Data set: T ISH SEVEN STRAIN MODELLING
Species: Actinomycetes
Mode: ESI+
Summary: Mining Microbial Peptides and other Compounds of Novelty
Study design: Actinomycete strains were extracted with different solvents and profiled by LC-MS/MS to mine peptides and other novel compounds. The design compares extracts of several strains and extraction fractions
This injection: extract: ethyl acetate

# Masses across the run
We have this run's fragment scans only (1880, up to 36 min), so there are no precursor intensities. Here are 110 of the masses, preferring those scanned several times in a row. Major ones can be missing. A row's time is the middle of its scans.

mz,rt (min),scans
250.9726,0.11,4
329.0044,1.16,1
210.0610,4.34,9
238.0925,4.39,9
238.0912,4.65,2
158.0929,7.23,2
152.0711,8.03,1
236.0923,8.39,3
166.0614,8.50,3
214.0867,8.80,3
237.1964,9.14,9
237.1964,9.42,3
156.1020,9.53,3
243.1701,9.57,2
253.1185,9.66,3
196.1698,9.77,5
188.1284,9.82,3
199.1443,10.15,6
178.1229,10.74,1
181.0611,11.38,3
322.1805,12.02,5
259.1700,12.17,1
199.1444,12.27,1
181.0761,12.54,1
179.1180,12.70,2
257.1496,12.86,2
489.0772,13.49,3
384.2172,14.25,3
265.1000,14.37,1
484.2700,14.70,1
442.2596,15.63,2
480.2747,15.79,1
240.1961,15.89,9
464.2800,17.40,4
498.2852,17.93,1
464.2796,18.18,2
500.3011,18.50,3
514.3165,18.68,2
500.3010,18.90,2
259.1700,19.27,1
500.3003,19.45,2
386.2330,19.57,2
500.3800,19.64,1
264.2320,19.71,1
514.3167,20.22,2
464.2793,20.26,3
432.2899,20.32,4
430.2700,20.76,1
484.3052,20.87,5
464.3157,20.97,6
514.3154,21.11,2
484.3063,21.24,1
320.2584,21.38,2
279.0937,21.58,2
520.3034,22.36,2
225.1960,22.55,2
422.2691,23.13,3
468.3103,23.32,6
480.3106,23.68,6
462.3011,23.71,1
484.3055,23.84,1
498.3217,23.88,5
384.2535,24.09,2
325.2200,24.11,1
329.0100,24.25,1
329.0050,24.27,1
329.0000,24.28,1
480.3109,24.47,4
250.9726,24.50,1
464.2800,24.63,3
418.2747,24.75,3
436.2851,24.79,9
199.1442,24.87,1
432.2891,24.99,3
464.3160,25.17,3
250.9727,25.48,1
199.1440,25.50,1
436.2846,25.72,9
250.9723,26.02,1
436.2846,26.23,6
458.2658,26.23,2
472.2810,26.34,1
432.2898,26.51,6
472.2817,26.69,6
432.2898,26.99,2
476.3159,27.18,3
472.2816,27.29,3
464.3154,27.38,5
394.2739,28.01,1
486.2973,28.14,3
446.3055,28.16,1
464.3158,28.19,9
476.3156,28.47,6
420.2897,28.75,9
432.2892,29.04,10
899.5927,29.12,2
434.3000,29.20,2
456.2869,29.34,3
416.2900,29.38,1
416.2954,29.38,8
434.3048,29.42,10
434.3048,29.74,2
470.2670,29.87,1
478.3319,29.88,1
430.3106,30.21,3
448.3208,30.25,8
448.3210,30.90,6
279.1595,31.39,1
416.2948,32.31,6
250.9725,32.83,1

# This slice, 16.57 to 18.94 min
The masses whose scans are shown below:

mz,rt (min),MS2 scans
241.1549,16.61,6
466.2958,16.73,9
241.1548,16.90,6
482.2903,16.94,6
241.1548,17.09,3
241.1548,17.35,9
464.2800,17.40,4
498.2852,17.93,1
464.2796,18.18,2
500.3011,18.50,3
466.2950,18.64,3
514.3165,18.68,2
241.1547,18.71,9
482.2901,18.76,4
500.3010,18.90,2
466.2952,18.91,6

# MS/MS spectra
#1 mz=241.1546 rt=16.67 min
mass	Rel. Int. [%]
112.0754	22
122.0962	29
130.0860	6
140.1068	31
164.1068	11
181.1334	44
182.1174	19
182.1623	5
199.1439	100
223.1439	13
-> Ion formula C12H21N2O3+; adduct and structure open. Estimated probability 0.99.
Peak formulas, by exact mass: 112.0754 = C6H10NO+; 122.0962 = C8H12N+; 130.0860 = C6H12NO2+; 140.1068 = C8H14NO+; 164.1068 = C10H14NO+ (C2H7NO2 lost); 181.1334 = C10H17N2O+ (C2H4O2 lost); 182.1174 = C10H16NO2+ (C2H5NO lost); 199.1439 = C10H19N2O2+ (C2H2O lost); 223.1439 = C12H19N2O2+ (H2O lost)

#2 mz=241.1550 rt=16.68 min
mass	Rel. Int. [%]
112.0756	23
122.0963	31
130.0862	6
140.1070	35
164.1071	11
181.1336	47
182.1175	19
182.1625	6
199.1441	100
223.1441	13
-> Ion formula C12H21N2O3+; adduct and structure open. Estimated probability 0.99.
Peak formulas, by exact mass: 112.0756 = C6H10NO+; 122.0963 = C8H12N+; 130.0862 = C6H12NO2+; 140.1070 = C8H14NO+; 164.1071 = C10H14NO+ (C2H7NO2 lost); 181.1336 = C10H17N2O+ (C2H4O2 lost); 182.1175 = C10H16NO2+ (C2H5NO lost); 199.1441 = C10H19N2O2+ (C2H2O lost); 223.1441 = C12H19N2O2+ (H2O lost)

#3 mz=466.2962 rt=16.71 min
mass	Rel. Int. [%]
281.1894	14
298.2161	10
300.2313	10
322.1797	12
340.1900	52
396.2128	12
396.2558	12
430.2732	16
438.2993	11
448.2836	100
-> Ion formula C29H40NO4+; adduct and structure open. Estimated probability 0.95.
Peak formulas, by exact mass: 281.1894 = C20H25O+; 298.2161 = C20H28NO+; 300.2313 = C20H30NO+; 322.1797 = C21H24NO2+; 340.1900 = C21H26NO3+; 396.2128 = C24H30NO4+ (C5H10 lost); 430.2732 = C29H36NO2+ (2 H2O lost); 438.2993 = C28H40NO3+ (CO lost); 448.2836 = C29H38NO3+ (H2O lost)

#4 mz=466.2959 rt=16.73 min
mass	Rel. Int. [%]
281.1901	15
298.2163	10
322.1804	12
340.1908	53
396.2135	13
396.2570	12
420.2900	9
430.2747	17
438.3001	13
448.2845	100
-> Ion formula C29H40NO4+; adduct and structure open. Estimated probability 0.95.
Peak formulas, by exact mass: 281.1901 = C20H25O+; 298.2163 = C20H28NO+; 322.1804 = C21H24NO2+; 340.1908 = C21H26NO3+; 396.2135 = C24H30NO4+ (C5H10 lost); 420.2900 = C28H38NO2+ (CH2O2 lost); 430.2747 = C29H36NO2+ (2 H2O lost); 438.3001 = C28H40NO3+ (CO lost); 448.2845 = C29H38NO3+ (H2O lost)

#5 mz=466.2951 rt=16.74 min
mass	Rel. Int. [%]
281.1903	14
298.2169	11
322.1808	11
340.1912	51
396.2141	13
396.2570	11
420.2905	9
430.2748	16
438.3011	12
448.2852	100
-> Ion formula C29H40NO4+; adduct and structure open. Estimated probability 0.95.
Peak formulas, by exact mass: 281.1903 = C20H25O+; 298.2169 = C20H28NO+; 322.1808 = C21H24NO2+; 340.1912 = C21H26NO3+; 396.2141 = C24H30NO4+ (C5H10 lost); 420.2905 = C28H38NO2+ (CH2O2 lost); 430.2748 = C29H36NO2+ (2 H2O lost); 438.3011 = C28H40NO3+ (CO lost); 448.2852 = C29H38NO3+ (H2O lost)

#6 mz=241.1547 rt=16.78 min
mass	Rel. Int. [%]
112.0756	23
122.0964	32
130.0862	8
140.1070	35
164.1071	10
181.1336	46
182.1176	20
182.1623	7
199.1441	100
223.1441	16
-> Ion C12H21N2O3+, likely [M+H]+ of C12H20N2O3; structure open. Estimated probability 0.84.
Peak formulas, by exact mass: 112.0756 = C6H10NO+; 122.0964 = C8H12N+; 130.0862 = C6H12NO2+; 140.1070 = C8H14NO+; 164.1071 = C10H14NO+ (C2H7NO2 lost); 181.1336 = C10H17N2O+ (C2H4O2 lost); 182.1176 = C10H16NO2+ (C2H5NO lost); 199.1441 = C10H19N2O2+ (C2H2O lost); 223.1441 = C12H19N2O2+ (H2O lost)

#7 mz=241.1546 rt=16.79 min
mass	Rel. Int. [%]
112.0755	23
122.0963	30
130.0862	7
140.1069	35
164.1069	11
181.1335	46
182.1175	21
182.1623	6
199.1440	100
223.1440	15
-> Ion C12H21N2O3+, likely [M+H]+ of C12H20N2O3; structure open. Estimated probability 0.84.
Peak formulas, by exact mass: 112.0755 = C6H10NO+; 122.0963 = C8H12N+; 130.0862 = C6H12NO2+; 140.1069 = C8H14NO+; 164.1069 = C10H14NO+ (C2H7NO2 lost); 181.1335 = C10H17N2O+ (C2H4O2 lost); 182.1175 = C10H16NO2+ (C2H5NO lost); 199.1440 = C10H19N2O2+ (C2H2O lost); 223.1440 = C12H19N2O2+ (H2O lost)

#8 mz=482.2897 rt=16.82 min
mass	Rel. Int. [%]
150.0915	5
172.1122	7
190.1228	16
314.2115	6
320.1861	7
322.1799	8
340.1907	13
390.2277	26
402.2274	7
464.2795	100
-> Precursor ion composition C29H40NO5+; no structure assigned.
Peak formulas, by exact mass: 150.0915 = C9H12NO+; 172.1122 = C12H14N+; 190.1228 = C12H16NO+; 314.2115 = C20H28NO2+; 320.1861 = C18H26NO4+; 322.1799 = C21H24NO2+; 340.1907 = C21H26NO3+; 390.2277 = C22H32NO5+ (C7H8 lost); 402.2274 = C23H32NO5+ (C6H8 lost); 464.2795 = C29H38NO4+ (H2O lost)

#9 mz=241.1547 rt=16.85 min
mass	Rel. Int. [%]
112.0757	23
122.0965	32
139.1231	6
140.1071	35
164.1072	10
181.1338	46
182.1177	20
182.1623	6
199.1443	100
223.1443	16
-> Ion formula C12H21N2O3+; adduct and structure open. Estimated probability 0.99.
Peak formulas, by exact mass: 112.0757 = C6H10NO+; 122.0965 = C8H12N+; 139.1231 = C8H15N2+; 140.1071 = C8H14NO+; 164.1072 = C10H14NO+ (C2H7NO2 lost); 181.1338 = C10H17N2O+ (C2H4O2 lost); 182.1177 = C10H16NO2+ (C2H5NO lost); 199.1443 = C10H19N2O2+ (C2H2O lost); 223.1443 = C12H19N2O2+ (H2O lost)

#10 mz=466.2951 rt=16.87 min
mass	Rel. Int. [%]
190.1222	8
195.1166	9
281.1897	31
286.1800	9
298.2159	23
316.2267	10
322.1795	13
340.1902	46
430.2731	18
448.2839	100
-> Ion formula C29H40NO4+; adduct and structure open. Estimated probability 0.97.
Peak formulas, by exact mass: 190.1222 = C12H16NO+; 195.1166 = C15H15+; 281.1897 = C20H25O+; 286.1800 = C18H24NO2+; 298.2159 = C20H28NO+; 316.2267 = C20H30NO2+; 322.1795 = C21H24NO2+; 340.1902 = C21H26NO3+; 430.2731 = C29H36NO2+ (2 H2O lost); 448.2839 = C29H38NO3+ (H2O lost)

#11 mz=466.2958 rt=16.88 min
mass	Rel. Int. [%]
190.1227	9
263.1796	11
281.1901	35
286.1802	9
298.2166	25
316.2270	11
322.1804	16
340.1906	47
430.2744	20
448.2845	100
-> Ion formula C29H40NO4+; adduct and structure open. Estimated probability 0.97.
Peak formulas, by exact mass: 190.1227 = C12H16NO+; 263.1796 = C20H23+; 281.1901 = C20H25O+; 286.1802 = C18H24NO2+; 298.2166 = C20H28NO+; 316.2270 = C20H30NO2+; 322.1804 = C21H24NO2+; 340.1906 = C21H26NO3+; 430.2744 = C29H36NO2+ (2 H2O lost); 448.2845 = C29H38NO3+ (H2O lost)

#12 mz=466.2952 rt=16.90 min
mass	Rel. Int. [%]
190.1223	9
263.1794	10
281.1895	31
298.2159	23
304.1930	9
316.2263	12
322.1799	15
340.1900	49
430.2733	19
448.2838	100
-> Ion formula C29H40NO4+; adduct and structure open. Estimated probability 0.97.
Peak formulas, by exact mass: 190.1223 = C12H16NO+; 263.1794 = C20H23+; 281.1895 = C20H25O+; 298.2159 = C20H28NO+; 316.2263 = C20H30NO2+; 322.1799 = C21H24NO2+; 340.1900 = C21H26NO3+; 430.2733 = C29H36NO2+ (2 H2O lost); 448.2838 = C29H38NO3+ (H2O lost)

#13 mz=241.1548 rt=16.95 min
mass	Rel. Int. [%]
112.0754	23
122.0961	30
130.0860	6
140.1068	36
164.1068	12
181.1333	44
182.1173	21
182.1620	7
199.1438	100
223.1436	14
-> Ion formula C12H21N2O3+; adduct and structure open. Estimated probability 0.99.
Peak formulas, by exact mass: 112.0754 = C6H10NO+; 122.0961 = C8H12N+; 130.0860 = C6H12NO2+; 140.1068 = C8H14NO+; 164.1068 = C10H14NO+ (C2H7NO2 lost); 181.1333 = C10H17N2O+ (C2H4O2 lost); 182.1173 = C10H16NO2+ (C2H5NO lost); 199.1438 = C10H19N2O2+ (C2H2O lost); 223.1436 = C12H19N2O2+ (H2O lost)

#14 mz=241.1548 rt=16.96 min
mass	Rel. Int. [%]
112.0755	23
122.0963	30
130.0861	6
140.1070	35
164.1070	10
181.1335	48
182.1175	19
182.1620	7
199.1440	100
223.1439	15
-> Ion formula C12H21N2O3+; adduct and structure open. Estimated probability 0.99.
Peak formulas, by exact mass: 112.0755 = C6H10NO+; 122.0963 = C8H12N+; 130.0861 = C6H12NO2+; 140.1070 = C8H14NO+; 164.1070 = C10H14NO+ (C2H7NO2 lost); 181.1335 = C10H17N2O+ (C2H4O2 lost); 182.1175 = C10H16NO2+ (C2H5NO lost); 199.1440 = C10H19N2O2+ (C2H2O lost); 223.1439 = C12H19N2O2+ (H2O lost)

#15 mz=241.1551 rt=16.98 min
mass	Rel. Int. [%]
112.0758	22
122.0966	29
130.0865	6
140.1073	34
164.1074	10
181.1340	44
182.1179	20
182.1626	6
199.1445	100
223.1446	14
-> Ion formula C12H21N2O3+; adduct and structure open. Estimated probability 0.99.
Peak formulas, by exact mass: 112.0758 = C6H10NO+; 122.0966 = C8H12N+; 130.0865 = C6H12NO2+; 140.1073 = C8H14NO+; 164.1074 = C10H14NO+ (C2H7NO2 lost); 181.1340 = C10H17N2O+ (C2H4O2 lost); 182.1179 = C10H16NO2+ (C2H5NO lost); 199.1445 = C10H19N2O2+ (C2H2O lost); 223.1446 = C12H19N2O2+ (H2O lost)

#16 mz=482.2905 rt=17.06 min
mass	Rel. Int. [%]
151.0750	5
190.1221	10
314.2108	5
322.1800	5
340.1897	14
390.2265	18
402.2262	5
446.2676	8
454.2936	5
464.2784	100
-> Precursor ion composition C29H40NO5+; no structure assigned.
Peak formulas, by exact mass: 151.0750 = C9H11O2+; 190.1221 = C12H16NO+; 314.2108 = C20H28NO2+; 322.1800 = C21H24NO2+; 340.1897 = C21H26NO3+; 390.2265 = C22H32NO5+ (C7H8 lost); 402.2262 = C23H32NO5+ (C6H8 lost); 446.2676 = C29H36NO3+ (2 H2O lost); 454.2936 = C28H40NO4+ (CO lost); 464.2784 = C29H38NO4+ (H2O lost)

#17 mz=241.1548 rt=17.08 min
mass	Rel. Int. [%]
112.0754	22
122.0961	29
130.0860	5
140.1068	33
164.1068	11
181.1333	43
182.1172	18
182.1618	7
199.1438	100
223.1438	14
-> Ion formula C12H21N2O3+; adduct and structure open. Estimated probability 0.99.
Peak formulas, by exact mass: 112.0754 = C6H10NO+; 122.0961 = C8H12N+; 130.0860 = C6H12NO2+; 140.1068 = C8H14NO+; 164.1068 = C10H14NO+ (C2H7NO2 lost); 181.1333 = C10H17N2O+ (C2H4O2 lost); 182.1172 = C10H16NO2+ (C2H5NO lost); 199.1438 = C10H19N2O2+ (C2H2O lost); 223.1438 = C12H19N2O2+ (H2O lost)

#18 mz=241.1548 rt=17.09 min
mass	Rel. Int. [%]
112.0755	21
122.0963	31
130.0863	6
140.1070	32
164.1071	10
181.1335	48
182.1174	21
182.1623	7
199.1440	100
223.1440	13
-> Ion formula C12H21N2O3+; adduct and structure open. Estimated probability 0.99.
Peak formulas, by exact mass: 112.0755 = C6H10NO+; 122.0963 = C8H12N+; 130.0863 = C6H12NO2+; 140.1070 = C8H14NO+; 164.1071 = C10H14NO+ (C2H7NO2 lost); 181.1335 = C10H17N2O+ (C2H4O2 lost); 182.1174 = C10H16NO2+ (C2H5NO lost); 199.1440 = C10H19N2O2+ (C2H2O lost); 223.1440 = C12H19N2O2+ (H2O lost)

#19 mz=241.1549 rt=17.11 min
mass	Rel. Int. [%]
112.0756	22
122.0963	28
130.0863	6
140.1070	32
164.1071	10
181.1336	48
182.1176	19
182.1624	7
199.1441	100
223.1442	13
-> Ion formula C12H21N2O3+; adduct and structure open. Estimated probability 0.99.
Peak formulas, by exact mass: 112.0756 = C6H10NO+; 122.0963 = C8H12N+; 130.0863 = C6H12NO2+; 140.1070 = C8H14NO+; 164.1071 = C10H14NO+ (C2H7NO2 lost); 181.1336 = C10H17N2O+ (C2H4O2 lost); 182.1176 = C10H16NO2+ (C2H5NO lost); 199.1441 = C10H19N2O2+ (C2H2O lost); 223.1442 = C12H19N2O2+ (H2O lost)

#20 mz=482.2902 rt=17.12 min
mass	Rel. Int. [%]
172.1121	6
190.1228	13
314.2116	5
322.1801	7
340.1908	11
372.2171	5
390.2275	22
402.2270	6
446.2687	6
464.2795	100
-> Formula only (level 4): ion C29H40NO5+; adduct uncertain.
Peak formulas, by exact mass: 172.1121 = C12H14N+; 190.1228 = C12H16NO+; 314.2116 = C20H28NO2+; 322.1801 = C21H24NO2+; 340.1908 = C21H26NO3+; 372.2171 = C22H30NO4+; 390.2275 = C22H32NO5+ (C7H8 lost); 402.2270 = C23H32NO5+ (C6H8 lost); 446.2687 = C29H36NO3+ (2 H2O lost); 464.2795 = C29H38NO4+ (H2O lost)

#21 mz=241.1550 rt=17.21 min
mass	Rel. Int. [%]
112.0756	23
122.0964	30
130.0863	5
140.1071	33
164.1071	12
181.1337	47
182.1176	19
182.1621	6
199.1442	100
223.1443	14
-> Ion formula C12H21N2O3+; adduct and structure open. Estimated probability 0.99.
Peak formulas, by exact mass: 112.0756 = C6H10NO+; 122.0964 = C8H12N+; 130.0863 = C6H12NO2+; 140.1071 = C8H14NO+; 164.1071 = C10H14NO+ (C2H7NO2 lost); 181.1337 = C10H17N2O+ (C2H4O2 lost); 182.1176 = C10H16NO2+ (C2H5NO lost); 199.1442 = C10H19N2O2+ (C2H2O lost); 223.1443 = C12H19N2O2+ (H2O lost)

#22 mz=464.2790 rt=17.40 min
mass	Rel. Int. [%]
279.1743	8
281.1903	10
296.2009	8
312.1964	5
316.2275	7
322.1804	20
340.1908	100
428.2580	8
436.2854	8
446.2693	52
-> Ion formula C29H38NO4+; adduct and structure open. Estimated probability 0.98.
Peak formulas, by exact mass: 279.1743 = C20H23O+; 281.1903 = C20H25O+; 296.2009 = C20H26NO+; 312.1964 = C20H26NO2+; 316.2275 = C20H30NO2+; 322.1804 = C21H24NO2+; 340.1908 = C21H26NO3+; 428.2580 = C29H34NO2+ (2 H2O lost); 436.2854 = C28H38NO3+ (CO lost); 446.2693 = C29H36NO3+ (H2O lost)

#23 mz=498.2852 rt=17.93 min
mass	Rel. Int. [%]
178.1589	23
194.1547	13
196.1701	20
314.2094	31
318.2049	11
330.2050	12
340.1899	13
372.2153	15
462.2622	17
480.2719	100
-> Ion C29H40NO6+, likely [M+H]+ of C29H39NO6; structure open. Estimated probability 0.90.
Peak formulas, by exact mass: 178.1589 = C12H20N+; 194.1547 = C12H20NO+; 196.1701 = C12H22NO+; 314.2094 = C20H28NO2+; 318.2049 = C19H28NO3+; 330.2050 = C20H28NO3+; 340.1899 = C21H26NO3+; 372.2153 = C22H30NO4+; 462.2622 = C29H36NO4+ (2 H2O lost); 480.2719 = C29H38NO5+ (H2O lost)

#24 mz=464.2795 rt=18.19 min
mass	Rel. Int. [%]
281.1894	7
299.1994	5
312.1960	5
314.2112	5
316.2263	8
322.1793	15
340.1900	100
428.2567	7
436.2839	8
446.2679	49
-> Ion C29H38NO4+, likely [M+H]+ of C29H37NO4; structure open. Estimated probability 0.74.
Peak formulas, by exact mass: 281.1894 = C20H25O+; 299.1994 = C20H27O2+; 312.1960 = C20H26NO2+; 314.2112 = C20H28NO2+; 316.2263 = C20H30NO2+; 322.1793 = C21H24NO2+; 340.1900 = C21H26NO3+; 428.2567 = C29H34NO2+ (2 H2O lost); 436.2839 = C28H38NO3+ (CO lost); 446.2679 = C29H36NO3+ (H2O lost)

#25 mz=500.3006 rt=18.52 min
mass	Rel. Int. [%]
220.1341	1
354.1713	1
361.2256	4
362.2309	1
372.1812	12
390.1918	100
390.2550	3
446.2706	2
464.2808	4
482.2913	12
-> Best ion formula, uncertain: C29H42NO6+. Another ion of the same compound would help confirm this. Estimated probability 0.79.
Peak formulas, by exact mass: 372.1812 = C21H26NO5+; 390.1918 = C21H28NO6+; 464.2808 = C29H38NO4+ (2 H2O lost); 482.2913 = C29H40NO5+ (H2O lost)

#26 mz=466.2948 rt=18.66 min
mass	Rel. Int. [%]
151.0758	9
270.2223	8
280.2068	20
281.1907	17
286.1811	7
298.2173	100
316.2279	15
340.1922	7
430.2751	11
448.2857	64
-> Ion formula C29H40NO4+; adduct and structure open. Estimated probability 0.97.
Peak formulas, by exact mass: 151.0758 = C9H11O2+; 270.2223 = C19H28N+; 280.2068 = C20H26N+; 281.1907 = C20H25O+; 286.1811 = C18H24NO2+; 298.2173 = C20H28NO+; 316.2279 = C20H30NO2+; 340.1922 = C21H26NO3+; 430.2751 = C29H36NO2+ (2 H2O lost); 448.2857 = C29H38NO3+ (H2O lost)

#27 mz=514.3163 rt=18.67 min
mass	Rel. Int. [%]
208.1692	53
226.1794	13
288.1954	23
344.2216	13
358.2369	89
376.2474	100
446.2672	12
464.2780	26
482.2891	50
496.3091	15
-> Ion C30H44NO6+, likely [M+H]+ of C30H43NO6; structure open. Estimated probability 0.86.
Peak formulas, by exact mass: 208.1692 = C13H22NO+; 226.1794 = C13H24NO2+; 288.1954 = C18H26NO2+; 344.2216 = C21H30NO3+; 358.2369 = C22H32NO3+; 376.2474 = C22H34NO4+; 446.2672 = C29H36NO3+; 464.2780 = C29H38NO4+; 482.2891 = C29H40NO5+ (CH4O lost)

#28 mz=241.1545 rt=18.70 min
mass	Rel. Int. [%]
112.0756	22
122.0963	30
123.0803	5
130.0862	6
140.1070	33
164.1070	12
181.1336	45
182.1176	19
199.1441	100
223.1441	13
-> Ion C12H21N2O3+, likely [M+H]+ of C12H20N2O3; structure open. Estimated probability 0.84.
Peak formulas, by exact mass: 112.0756 = C6H10NO+; 122.0963 = C8H12N+; 123.0803 = C8H11O+; 130.0862 = C6H12NO2+; 140.1070 = C8H14NO+; 164.1070 = C10H14NO+ (C2H7NO2 lost); 181.1336 = C10H17N2O+ (C2H4O2 lost); 182.1176 = C10H16NO2+ (C2H5NO lost); 199.1441 = C10H19N2O2+ (C2H2O lost); 223.1441 = C12H19N2O2+ (H2O lost)

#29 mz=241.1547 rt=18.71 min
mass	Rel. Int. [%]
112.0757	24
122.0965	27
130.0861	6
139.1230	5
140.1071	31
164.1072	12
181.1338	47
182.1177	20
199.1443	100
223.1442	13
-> Ion C12H21N2O3+, likely [M+H]+ of C12H20N2O3; structure open. Estimated probability 0.84.
Peak formulas, by exact mass: 112.0757 = C6H10NO+; 122.0965 = C8H12N+; 130.0861 = C6H12NO2+; 139.1230 = C8H15N2+; 140.1071 = C8H14NO+; 164.1072 = C10H14NO+ (C2H7NO2 lost); 181.1338 = C10H17N2O+ (C2H4O2 lost); 182.1177 = C10H16NO2+ (C2H5NO lost); 199.1443 = C10H19N2O2+ (C2H2O lost); 223.1442 = C12H19N2O2+ (H2O lost)

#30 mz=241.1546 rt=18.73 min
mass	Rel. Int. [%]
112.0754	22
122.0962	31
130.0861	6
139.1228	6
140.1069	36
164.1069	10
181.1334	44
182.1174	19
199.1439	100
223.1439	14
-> Ion C12H21N2O3+, likely [M+H]+ of C12H20N2O3; structure open. Estimated probability 0.84.
Peak formulas, by exact mass: 112.0754 = C6H10NO+; 122.0962 = C8H12N+; 130.0861 = C6H12NO2+; 139.1228 = C8H15N2+; 140.1069 = C8H14NO+; 164.1069 = C10H14NO+ (C2H7NO2 lost); 181.1334 = C10H17N2O+ (C2H4O2 lost); 182.1174 = C10H16NO2+ (C2H5NO lost); 199.1439 = C10H19N2O2+ (C2H2O lost); 223.1439 = C12H19N2O2+ (H2O lost)

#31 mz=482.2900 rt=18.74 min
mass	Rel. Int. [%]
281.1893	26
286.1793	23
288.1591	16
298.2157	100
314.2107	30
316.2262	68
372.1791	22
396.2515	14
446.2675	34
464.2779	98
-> Ion formula C29H40NO5+; adduct and structure open. Estimated probability 0.99.
Peak formulas, by exact mass: 281.1893 = C20H25O+; 286.1793 = C18H24NO2+; 288.1591 = C17H22NO3+; 298.2157 = C20H28NO+; 314.2107 = C20H28NO2+; 316.2262 = C20H30NO2+; 372.1791 = C21H26NO5+; 396.2515 = C25H34NO3+ (C4H6O2 lost); 446.2675 = C29H36NO3+ (2 H2O lost); 464.2779 = C29H38NO4+ (H2O lost)

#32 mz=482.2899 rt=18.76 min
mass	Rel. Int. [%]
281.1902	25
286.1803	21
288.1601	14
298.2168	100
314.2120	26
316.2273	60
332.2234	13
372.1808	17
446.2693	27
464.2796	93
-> Ion formula C29H40NO5+; adduct and structure open. Estimated probability 0.99.
Peak formulas, by exact mass: 281.1902 = C20H25O+; 286.1803 = C18H24NO2+; 288.1601 = C17H22NO3+; 298.2168 = C20H28NO+; 314.2120 = C20H28NO2+; 316.2273 = C20H30NO2+; 332.2234 = C20H30NO3+; 372.1808 = C21H26NO5+; 446.2693 = C29H36NO3+ (2 H2O lost); 464.2796 = C29H38NO4+ (H2O lost)

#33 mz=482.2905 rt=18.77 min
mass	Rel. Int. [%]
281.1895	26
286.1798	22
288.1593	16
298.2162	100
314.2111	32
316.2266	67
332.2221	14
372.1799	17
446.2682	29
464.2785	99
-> Ion formula C29H40NO5+; adduct and structure open. Estimated probability 0.99.
Peak formulas, by exact mass: 281.1895 = C20H25O+; 286.1798 = C18H24NO2+; 288.1593 = C17H22NO3+; 298.2162 = C20H28NO+; 314.2111 = C20H28NO2+; 316.2266 = C20H30NO2+; 332.2221 = C20H30NO3+; 372.1799 = C21H26NO5+; 446.2682 = C29H36NO3+ (2 H2O lost); 464.2785 = C29H38NO4+ (H2O lost)

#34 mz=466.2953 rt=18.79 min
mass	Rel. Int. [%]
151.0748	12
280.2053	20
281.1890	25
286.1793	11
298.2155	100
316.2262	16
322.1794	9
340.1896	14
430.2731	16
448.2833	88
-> Ion formula C29H40NO4+; adduct and structure open. Estimated probability 0.97.
Peak formulas, by exact mass: 151.0748 = C9H11O2+; 280.2053 = C20H26N+; 281.1890 = C20H25O+; 286.1793 = C18H24NO2+; 298.2155 = C20H28NO+; 316.2262 = C20H30NO2+; 322.1794 = C21H24NO2+; 340.1896 = C21H26NO3+; 430.2731 = C29H36NO2+ (2 H2O lost); 448.2833 = C29H38NO3+ (H2O lost)

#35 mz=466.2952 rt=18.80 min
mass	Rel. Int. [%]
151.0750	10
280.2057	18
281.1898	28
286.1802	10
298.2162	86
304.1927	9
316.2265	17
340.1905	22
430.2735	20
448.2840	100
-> Ion formula C29H40NO4+; adduct and structure open. Estimated probability 0.97.
Peak formulas, by exact mass: 151.0750 = C9H11O2+; 280.2057 = C20H26N+; 281.1898 = C20H25O+; 286.1802 = C18H24NO2+; 298.2162 = C20H28NO+; 316.2265 = C20H30NO2+; 340.1905 = C21H26NO3+; 430.2735 = C29H36NO2+ (2 H2O lost); 448.2840 = C29H38NO3+ (H2O lost)

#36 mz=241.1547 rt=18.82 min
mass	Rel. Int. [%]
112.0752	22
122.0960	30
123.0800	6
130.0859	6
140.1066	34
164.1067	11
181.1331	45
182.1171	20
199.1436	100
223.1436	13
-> Ion C12H21N2O3+, likely [M+H]+ of C12H20N2O3; structure open. Estimated probability 0.84.
Peak formulas, by exact mass: 112.0752 = C6H10NO+; 122.0960 = C8H12N+; 123.0800 = C8H11O+; 130.0859 = C6H12NO2+; 140.1066 = C8H14NO+; 164.1067 = C10H14NO+ (C2H7NO2 lost); 181.1331 = C10H17N2O+ (C2H4O2 lost); 182.1171 = C10H16NO2+ (C2H5NO lost); 199.1436 = C10H19N2O2+ (C2H2O lost); 223.1436 = C12H19N2O2+ (H2O lost)

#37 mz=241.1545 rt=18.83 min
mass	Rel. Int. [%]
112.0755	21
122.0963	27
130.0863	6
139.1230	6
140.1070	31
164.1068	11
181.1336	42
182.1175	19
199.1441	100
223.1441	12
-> Ion C12H21N2O3+, likely [M+H]+ of C12H20N2O3; structure open. Estimated probability 0.84.
Peak formulas, by exact mass: 112.0755 = C6H10NO+; 122.0963 = C8H12N+; 130.0863 = C6H12NO2+; 139.1230 = C8H15N2+; 140.1070 = C8H14NO+; 164.1068 = C10H14NO+ (C2H7NO2 lost); 181.1336 = C10H17N2O+ (C2H4O2 lost); 182.1175 = C10H16NO2+ (C2H5NO lost); 199.1441 = C10H19N2O2+ (C2H2O lost); 223.1441 = C12H19N2O2+ (H2O lost)

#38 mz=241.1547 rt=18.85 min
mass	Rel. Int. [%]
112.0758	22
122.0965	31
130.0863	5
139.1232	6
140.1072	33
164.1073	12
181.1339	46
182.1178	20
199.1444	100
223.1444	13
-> Ion C12H21N2O3+, likely [M+H]+ of C12H20N2O3; structure open. Estimated probability 0.84.
Peak formulas, by exact mass: 112.0758 = C6H10NO+; 122.0965 = C8H12N+; 130.0863 = C6H12NO2+; 139.1232 = C8H15N2+; 140.1072 = C8H14NO+; 164.1073 = C10H14NO+ (C2H7NO2 lost); 181.1339 = C10H17N2O+ (C2H4O2 lost); 182.1178 = C10H16NO2+ (C2H5NO lost); 199.1444 = C10H19N2O2+ (C2H2O lost); 223.1444 = C12H19N2O2+ (H2O lost)

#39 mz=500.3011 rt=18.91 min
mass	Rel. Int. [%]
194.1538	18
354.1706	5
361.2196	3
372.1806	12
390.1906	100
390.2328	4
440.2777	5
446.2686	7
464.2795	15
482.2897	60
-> Best ion formula, uncertain: C29H42NO6+. Another ion of the same compound would help confirm this. Estimated probability 0.88.
Peak formulas, by exact mass: 194.1538 = C12H20NO+; 354.1706 = C21H24NO4+; 372.1806 = C21H26NO5+; 390.1906 = C21H28NO6+; 440.2777 = C27H38NO4+ (C2H4O2 lost); 446.2686 = C29H36NO3+ (3 H2O lost); 464.2795 = C29H38NO4+ (2 H2O lost); 482.2897 = C29H40NO5+ (H2O lost)

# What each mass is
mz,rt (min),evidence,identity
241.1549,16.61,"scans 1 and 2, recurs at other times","C12H21N2O3+ (perhaps background, or a peak's tail)"
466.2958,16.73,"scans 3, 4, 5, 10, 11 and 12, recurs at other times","C29H40NO4+ (perhaps background, or a peak's tail)"
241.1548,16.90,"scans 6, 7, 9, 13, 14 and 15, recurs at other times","probably C12H20N2O3 [M+H]+ (perhaps background, or a peak's tail)"
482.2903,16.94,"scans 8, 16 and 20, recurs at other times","C29H40NO5+ (perhaps background, or a peak's tail)"
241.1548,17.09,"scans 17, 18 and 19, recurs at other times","C12H21N2O3+ (perhaps background, or a peak's tail)"
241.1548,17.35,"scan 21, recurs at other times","C12H21N2O3+ (perhaps background, or a peak's tail)"
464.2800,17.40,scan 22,C29H38NO4+
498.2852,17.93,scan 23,probably C29H39NO6 [M+H]+
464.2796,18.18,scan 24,probably C29H37NO4 [M+H]+
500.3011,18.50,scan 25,tentatively C29H42NO6+
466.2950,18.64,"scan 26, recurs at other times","C29H40NO4+ (perhaps background, or a peak's tail)"
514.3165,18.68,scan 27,probably C30H43NO6 [M+H]+
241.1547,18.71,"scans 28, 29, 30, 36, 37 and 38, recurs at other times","probably C12H20N2O3 [M+H]+ (perhaps background, or a peak's tail)"
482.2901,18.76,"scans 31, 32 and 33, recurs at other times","C29H40NO5+ (perhaps background, or a peak's tail)"
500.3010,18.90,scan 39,tentatively C29H42NO6+
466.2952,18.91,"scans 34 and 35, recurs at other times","C29H40NO4+ (perhaps background, or a peak's tail)"